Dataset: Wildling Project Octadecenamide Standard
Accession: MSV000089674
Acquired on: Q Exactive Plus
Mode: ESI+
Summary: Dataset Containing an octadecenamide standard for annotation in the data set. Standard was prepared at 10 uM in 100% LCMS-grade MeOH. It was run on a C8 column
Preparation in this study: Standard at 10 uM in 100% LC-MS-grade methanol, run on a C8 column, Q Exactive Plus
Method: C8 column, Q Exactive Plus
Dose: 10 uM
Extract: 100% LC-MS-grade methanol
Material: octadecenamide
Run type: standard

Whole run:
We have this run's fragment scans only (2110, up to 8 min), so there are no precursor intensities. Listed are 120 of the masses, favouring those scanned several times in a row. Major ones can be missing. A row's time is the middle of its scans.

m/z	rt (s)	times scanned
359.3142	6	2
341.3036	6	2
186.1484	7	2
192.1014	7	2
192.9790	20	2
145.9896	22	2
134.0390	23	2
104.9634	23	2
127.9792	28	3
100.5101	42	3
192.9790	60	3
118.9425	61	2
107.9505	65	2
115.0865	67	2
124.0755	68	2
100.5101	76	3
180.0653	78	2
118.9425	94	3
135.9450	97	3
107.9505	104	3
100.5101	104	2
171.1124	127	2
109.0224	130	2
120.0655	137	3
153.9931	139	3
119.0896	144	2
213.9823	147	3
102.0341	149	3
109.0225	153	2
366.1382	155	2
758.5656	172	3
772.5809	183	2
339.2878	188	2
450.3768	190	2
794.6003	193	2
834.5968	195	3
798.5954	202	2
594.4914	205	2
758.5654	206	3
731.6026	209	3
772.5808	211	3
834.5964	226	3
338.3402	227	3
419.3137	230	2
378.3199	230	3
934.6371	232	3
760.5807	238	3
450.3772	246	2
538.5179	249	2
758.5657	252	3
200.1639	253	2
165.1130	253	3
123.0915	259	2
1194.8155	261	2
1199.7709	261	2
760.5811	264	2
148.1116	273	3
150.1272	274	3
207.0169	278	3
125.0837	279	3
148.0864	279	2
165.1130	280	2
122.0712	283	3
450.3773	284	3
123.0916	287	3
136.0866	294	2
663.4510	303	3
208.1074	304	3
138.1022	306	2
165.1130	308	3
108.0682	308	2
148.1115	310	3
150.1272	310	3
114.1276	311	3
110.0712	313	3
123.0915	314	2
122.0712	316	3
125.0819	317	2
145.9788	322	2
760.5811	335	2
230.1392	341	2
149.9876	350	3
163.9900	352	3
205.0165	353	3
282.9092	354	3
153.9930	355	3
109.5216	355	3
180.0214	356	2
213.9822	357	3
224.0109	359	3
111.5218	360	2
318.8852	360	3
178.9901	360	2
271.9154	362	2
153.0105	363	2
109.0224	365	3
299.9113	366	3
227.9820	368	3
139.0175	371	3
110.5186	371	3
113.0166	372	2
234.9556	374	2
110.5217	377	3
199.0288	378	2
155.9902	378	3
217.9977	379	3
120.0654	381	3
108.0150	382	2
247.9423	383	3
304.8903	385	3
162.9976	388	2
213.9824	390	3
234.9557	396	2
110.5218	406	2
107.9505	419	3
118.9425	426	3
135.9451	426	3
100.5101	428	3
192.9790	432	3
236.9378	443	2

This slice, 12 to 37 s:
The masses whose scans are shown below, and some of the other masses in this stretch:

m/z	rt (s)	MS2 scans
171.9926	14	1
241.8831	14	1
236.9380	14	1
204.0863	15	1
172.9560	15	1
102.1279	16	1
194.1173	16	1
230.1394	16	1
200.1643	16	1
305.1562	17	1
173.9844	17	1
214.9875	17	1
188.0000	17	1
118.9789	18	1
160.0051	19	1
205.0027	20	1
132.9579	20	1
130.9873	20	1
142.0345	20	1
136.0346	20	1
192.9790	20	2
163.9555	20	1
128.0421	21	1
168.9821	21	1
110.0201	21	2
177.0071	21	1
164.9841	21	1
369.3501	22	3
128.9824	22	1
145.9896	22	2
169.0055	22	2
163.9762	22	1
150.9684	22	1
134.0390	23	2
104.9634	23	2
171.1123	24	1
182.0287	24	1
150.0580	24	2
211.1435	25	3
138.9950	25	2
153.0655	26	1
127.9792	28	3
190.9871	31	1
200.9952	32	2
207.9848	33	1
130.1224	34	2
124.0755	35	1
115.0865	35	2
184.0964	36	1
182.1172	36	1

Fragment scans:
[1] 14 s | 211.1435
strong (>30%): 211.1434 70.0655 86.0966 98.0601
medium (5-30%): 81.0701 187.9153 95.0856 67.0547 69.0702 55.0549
Likely formula C11H18N2O2 ([M+H]+, ion C11H19N2O2+). Class: Carboxylic acids and derivatives.
Ranked candidates for C11H18N2O2 [M+H]+:
Cyclo(proline-leucine), CC(C)CC1NC(=O)C2CCCN2C1=O 0.28
other 0.72
Peaks:
211.1434 precursor
98.0601 C5H8NO+
95.0856 C7H11+
86.0966 C5H12N+
81.0701 C6H9+
70.0655 C4H8N+
69.0702 C5H9+
67.0547 C5H7+
55.0549 C4H7+

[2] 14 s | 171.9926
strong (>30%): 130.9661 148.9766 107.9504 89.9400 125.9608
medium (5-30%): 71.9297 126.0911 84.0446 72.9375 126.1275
Reads as inorganic or metal-containing ion.

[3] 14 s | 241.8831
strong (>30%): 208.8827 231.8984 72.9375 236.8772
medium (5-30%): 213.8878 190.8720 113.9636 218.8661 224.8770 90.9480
Reads as inorganic or metal-containing ion.

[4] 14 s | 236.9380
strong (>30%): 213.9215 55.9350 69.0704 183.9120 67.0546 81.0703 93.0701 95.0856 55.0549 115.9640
Reads as inorganic or metal-containing ion.

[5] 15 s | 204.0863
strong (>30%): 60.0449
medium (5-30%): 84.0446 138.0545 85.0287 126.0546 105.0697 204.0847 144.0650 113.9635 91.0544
The ion is C8H14NO5+.
Peaks:
204.0847 precursor
144.0650 C6H10NO3+ (loss of C2H4O2)
138.0545 C7H8NO2+
126.0546 C6H8NO2+ (loss of C2H6O3)
91.0544 C7H7+
85.0287 C4H5O2+
84.0446 C4H6NO+
60.0449 C2H6NO+

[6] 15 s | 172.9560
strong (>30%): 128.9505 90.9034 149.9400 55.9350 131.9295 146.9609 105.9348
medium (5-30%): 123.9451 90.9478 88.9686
Reads as inorganic or metal-containing ion.

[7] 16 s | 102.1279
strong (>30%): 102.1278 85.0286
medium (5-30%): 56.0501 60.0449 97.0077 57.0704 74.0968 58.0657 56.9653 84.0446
Likely formula C6H15N ([M+H]+, ion C6H16N+).

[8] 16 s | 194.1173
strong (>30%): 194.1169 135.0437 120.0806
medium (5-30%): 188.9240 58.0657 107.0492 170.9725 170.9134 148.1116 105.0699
Likely formula C11H15NO2 ([M+H]+, ion C11H16NO2+).
Peaks:
194.1169 precursor
148.1116 C10H14N+ (loss of CH2O2)
135.0437 C8H7O2+ (loss of C3H9N)
120.0806 C8H10N+ (loss of C3H6O2)
107.0492 C7H7O+ (loss of C4H9NO)
105.0699 C8H9+ (loss of C3H7NO2)
58.0657 C3H8N+

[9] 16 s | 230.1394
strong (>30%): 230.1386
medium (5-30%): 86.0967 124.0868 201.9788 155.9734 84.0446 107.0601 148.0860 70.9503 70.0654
Tentative composition C12H16N5+. The call may need more than this one scan.
Peaks:
230.1386 precursor
148.0860 C8H10N3+ (loss of C4H6N2)
124.0868 C6H10N3+
107.0601 C6H7N2+
86.0967 C5H12N+
70.0654 C4H8N+

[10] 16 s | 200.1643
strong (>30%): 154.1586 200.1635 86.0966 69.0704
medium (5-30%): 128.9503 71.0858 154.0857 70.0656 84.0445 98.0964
The ion is C11H22NO2+.
Peaks:
200.1635 precursor
154.1586 C10H20N+ (loss of CH2O2)
98.0964 C6H12N+
86.0966 C5H12N+
84.0445 C4H6NO+
71.0858 C5H11+
70.0656 C4H8N+
69.0704 C5H9+

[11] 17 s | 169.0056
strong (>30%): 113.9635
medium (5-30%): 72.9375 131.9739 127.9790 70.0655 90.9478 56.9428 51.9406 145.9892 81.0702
Reads as inorganic or metal-containing ion.

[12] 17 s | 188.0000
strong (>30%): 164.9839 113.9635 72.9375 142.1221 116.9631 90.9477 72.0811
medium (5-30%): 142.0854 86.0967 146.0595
Reads as inorganic or metal-containing ion.

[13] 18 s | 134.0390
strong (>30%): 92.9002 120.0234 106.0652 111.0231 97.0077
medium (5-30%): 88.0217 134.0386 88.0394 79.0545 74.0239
Unassigned.

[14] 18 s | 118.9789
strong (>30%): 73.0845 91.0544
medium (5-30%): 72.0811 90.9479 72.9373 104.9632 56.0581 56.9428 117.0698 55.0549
Precursor loses C2H4 to 90.9479, C2H6O to 72.9373.

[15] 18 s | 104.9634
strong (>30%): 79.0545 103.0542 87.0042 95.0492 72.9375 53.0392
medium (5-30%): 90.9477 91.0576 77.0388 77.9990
Probably not a sample metabolite as such: iron adduct ion, FeCH5O2+.

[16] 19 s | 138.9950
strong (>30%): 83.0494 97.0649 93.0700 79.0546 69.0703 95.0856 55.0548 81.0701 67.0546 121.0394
Not annotated.

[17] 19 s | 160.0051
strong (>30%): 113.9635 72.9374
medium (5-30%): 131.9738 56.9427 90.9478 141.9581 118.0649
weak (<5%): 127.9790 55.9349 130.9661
Precursor loses C2H4 to 131.9738, C2H6O to 113.9635.

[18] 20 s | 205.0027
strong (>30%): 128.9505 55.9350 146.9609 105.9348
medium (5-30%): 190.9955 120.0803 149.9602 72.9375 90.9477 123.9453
Reads as inorganic or metal-containing ion.

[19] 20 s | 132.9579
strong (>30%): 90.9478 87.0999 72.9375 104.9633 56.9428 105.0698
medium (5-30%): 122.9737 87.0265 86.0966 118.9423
Precursor loses CO to 104.9633, C2H2O to 90.9478, C2H4O2 to 72.9375.

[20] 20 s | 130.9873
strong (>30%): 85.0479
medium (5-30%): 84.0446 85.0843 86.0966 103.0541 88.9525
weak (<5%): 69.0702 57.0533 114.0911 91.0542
Unknown.

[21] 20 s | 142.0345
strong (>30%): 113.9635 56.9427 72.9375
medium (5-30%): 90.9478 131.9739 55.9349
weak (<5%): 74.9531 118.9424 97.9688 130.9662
Reads as inorganic or metal-containing ion.

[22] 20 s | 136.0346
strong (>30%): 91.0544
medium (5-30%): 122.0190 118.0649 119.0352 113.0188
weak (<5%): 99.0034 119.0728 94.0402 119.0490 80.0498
By mass alone: 91.0544 C7H7+.

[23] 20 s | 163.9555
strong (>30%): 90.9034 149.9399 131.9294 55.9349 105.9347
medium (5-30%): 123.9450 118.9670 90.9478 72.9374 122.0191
Reads as inorganic or metal-containing ion.

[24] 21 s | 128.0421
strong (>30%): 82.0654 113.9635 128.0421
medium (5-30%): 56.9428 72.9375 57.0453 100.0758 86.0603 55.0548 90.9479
By mass alone: 82.0654 C5H8N+, 57.0453 C2H5N2+, 55.0548 C4H7+.

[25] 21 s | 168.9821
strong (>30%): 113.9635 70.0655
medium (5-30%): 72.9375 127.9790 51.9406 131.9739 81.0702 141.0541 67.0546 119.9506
Reads as inorganic or metal-containing ion.

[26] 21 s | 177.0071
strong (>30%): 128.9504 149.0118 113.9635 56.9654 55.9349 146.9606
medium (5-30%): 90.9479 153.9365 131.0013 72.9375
Precursor loses CO to 149.0118, CH2O2 to 131.0013.

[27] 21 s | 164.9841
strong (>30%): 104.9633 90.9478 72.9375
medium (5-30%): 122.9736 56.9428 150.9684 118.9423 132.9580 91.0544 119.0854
Reads as inorganic or metal-containing ion.

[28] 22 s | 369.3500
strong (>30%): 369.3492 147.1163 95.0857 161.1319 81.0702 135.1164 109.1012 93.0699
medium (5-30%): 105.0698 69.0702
The ion is C27H45+. Class: Steroids and steroid derivatives.
Peaks:
369.3492 precursor
161.1319 C12H17+
147.1163 C11H15+
135.1164 C10H15+
109.1012 C8H13+
105.0698 C8H9+
95.0857 C7H11+
93.0699 C7H9+
81.0702 C6H9+
69.0702 C5H9+

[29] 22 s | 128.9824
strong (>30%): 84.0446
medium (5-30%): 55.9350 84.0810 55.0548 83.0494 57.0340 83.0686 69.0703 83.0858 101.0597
Not annotated.

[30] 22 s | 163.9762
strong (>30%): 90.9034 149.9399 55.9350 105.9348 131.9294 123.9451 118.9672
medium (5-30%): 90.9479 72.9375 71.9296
Reads as inorganic or metal-containing ion.

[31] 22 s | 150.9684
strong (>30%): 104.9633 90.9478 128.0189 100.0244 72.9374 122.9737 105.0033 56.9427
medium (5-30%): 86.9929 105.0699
Precursor loses CO to 122.9737, CH2O2 to 104.9633, C2H4O2 to 90.9478.

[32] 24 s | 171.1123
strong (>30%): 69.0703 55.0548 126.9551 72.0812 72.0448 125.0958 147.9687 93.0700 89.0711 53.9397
Tentative composition C8H15N2O2+.
Ranked candidates for C8H14N2O2 [M+H]+:
2-methyl-5-propan-2-yl-2,5-dihydropyrazine-3,6-diol, CC1N=C(O)C(C(C)C)N=C1O 0.22
1-oxa-2,3-diazacycloundec-2-en-11-one, O=C1CCCCCCCN=NO1 0.03
other 0.75
Peaks:
93.0700 C7H9+ (loss of CH6N2O2)
89.0711 C3H9N2O+ (loss of C5H6O)
72.0812 C4H10N+ (loss of C4H5NO2)
72.0448 C3H6NO+ (loss of C5H9NO)
69.0703 C5H9+
55.0548 C4H7+

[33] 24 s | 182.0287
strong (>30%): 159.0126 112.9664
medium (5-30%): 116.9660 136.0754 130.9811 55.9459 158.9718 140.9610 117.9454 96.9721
Reads as inorganic or metal-containing ion.

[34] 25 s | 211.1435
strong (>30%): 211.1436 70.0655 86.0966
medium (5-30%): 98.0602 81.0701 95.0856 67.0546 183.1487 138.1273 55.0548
Likely formula C11H18N2O2 ([M+H]+, ion C11H19N2O2+).
Ranked candidates for C11H18N2O2 [M+H]+:
Cyclo(proline-leucine), CC(C)CC1NC(=O)C2CCCN2C1=O 0.48
other 0.52
Peaks:
211.1436 precursor
183.1487 C10H19N2O+ (loss of CO)
138.1273 C9H16N+ (loss of C2H3NO2)
98.0602 C5H8NO+
95.0856 C7H11+
86.0966 C5H12N+
81.0701 C6H9+
70.0655 C4H8N+
67.0546 C5H7+
55.0548 C4H7+

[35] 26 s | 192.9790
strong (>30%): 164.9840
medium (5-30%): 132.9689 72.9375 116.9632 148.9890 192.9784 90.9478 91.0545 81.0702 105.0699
Probably not a sample metabolite as such: iron adduct ion, FeC4H9O5+.

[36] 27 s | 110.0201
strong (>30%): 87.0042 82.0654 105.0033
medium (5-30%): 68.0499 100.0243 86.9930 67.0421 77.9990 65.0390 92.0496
By mass alone: 65.0390 C5H5+.

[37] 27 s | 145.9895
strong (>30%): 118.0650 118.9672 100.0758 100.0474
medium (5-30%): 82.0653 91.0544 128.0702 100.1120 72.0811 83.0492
No annotation.

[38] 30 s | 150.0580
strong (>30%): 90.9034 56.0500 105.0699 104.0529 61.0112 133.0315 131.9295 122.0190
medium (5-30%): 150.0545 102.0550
[M+H]+ of C5H11NO2S; best candidate, uncertain: Methionine, CSCCC(N)C(=O)O.
Ranked candidates for C5H11NO2S [M+H]+:
Methionine, CSCCC(N)C(=O)O 0.54
other 0.46
Peaks:
133.0315 C5H9O2S+ (loss of NH3)
104.0529 C4H10NS+ (loss of CH2O2)
102.0550 C4H8NO2+ (loss of CH4S)
61.0112 C2H5S+ (loss of C3H7NO2)
56.0500 C3H6N+ (loss of C2H6O2S)

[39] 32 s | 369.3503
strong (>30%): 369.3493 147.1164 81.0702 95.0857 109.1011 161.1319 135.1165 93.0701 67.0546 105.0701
The ion is C27H45+.
Peaks:
369.3493 precursor
161.1319 C12H17+
147.1164 C11H15+
135.1165 C10H15+
109.1011 C8H13+
105.0701 C8H9+
95.0857 C7H11+
93.0701 C7H9+
81.0702 C6H9+
67.0546 C5H7+

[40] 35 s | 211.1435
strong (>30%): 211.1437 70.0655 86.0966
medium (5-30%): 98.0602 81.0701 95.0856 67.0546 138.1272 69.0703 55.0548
[M+H]+ of C11H18N2O2; probably Cyclo(proline-leucine), CC(C)CC1NC(=O)C2CCCN2C1=O or a near isomer.
Ranked candidates for C11H18N2O2 [M+H]+:
Cyclo(proline-leucine), CC(C)CC1NC(=O)C2CCCN2C1=O 0.48
other 0.52
Peaks:
211.1437 precursor
138.1272 C9H16N+ (loss of C2H3NO2)
98.0602 C5H8NO+
95.0856 C7H11+
86.0966 C5H12N+
81.0701 C6H9+
70.0655 C4H8N+
69.0703 C5H9+
67.0546 C5H7+
55.0548 C4H7+

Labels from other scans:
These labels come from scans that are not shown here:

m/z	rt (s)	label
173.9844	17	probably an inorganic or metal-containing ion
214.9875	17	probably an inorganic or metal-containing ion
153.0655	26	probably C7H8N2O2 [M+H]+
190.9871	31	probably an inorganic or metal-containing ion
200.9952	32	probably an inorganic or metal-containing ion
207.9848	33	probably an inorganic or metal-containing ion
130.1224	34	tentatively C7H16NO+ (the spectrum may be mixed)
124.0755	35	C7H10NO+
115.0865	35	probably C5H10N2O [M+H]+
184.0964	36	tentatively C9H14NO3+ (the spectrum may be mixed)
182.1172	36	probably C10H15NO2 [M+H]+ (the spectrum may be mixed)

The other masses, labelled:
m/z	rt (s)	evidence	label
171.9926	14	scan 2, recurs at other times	probably an inorganic or metal-containing ion (perhaps background, or a peak's tail)
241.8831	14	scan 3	probably an inorganic or metal-containing ion
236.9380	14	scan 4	probably an inorganic or metal-containing ion
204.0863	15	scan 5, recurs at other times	C8H14NO5+ (perhaps background, or a peak's tail)
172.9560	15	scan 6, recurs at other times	probably an inorganic or metal-containing ion (perhaps background, or a peak's tail)
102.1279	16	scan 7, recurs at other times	probably C6H15N [M+H]+ (perhaps background, or a peak's tail)
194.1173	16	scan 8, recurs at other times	probably C11H15NO2 [M+H]+ (perhaps background, or a peak's tail)
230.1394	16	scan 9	tentatively C12H16N5+
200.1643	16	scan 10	C11H22NO2+
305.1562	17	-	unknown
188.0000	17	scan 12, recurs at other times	probably an inorganic or metal-containing ion (perhaps background, or a peak's tail)
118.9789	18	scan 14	unknown
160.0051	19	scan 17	unknown
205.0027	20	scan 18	probably an inorganic or metal-containing ion
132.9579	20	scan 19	unknown
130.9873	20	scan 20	unknown
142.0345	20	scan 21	probably an inorganic or metal-containing ion
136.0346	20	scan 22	unknown
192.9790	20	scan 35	probably an iron adduct ion
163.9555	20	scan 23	probably an inorganic or metal-containing ion
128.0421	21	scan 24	unknown
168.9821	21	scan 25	probably an inorganic or metal-containing ion
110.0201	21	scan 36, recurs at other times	unknown (perhaps background, or a peak's tail)
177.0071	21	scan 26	unknown
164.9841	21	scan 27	probably an inorganic or metal-containing ion
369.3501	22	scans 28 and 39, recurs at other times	C27H45+ (perhaps background, or a peak's tail)
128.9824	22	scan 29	unknown
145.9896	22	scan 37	unknown
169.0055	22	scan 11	probably an inorganic or metal-containing ion
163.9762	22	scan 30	probably an inorganic or metal-containing ion
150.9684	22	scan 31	unknown
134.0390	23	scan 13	unknown
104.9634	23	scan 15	probably an iron adduct ion
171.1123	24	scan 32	tentatively C8H15N2O2+
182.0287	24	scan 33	probably an inorganic or metal-containing ion
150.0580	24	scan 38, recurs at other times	tentatively Methionine, C5H11NO2S [M+H]+ (perhaps background, or a peak's tail)
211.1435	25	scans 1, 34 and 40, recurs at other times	likely Cyclo(proline-leucine) or an isomer, C11H18N2O2 [M+H]+ (perhaps background, or a peak's tail)
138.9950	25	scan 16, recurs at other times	unknown (perhaps background, or a peak's tail)
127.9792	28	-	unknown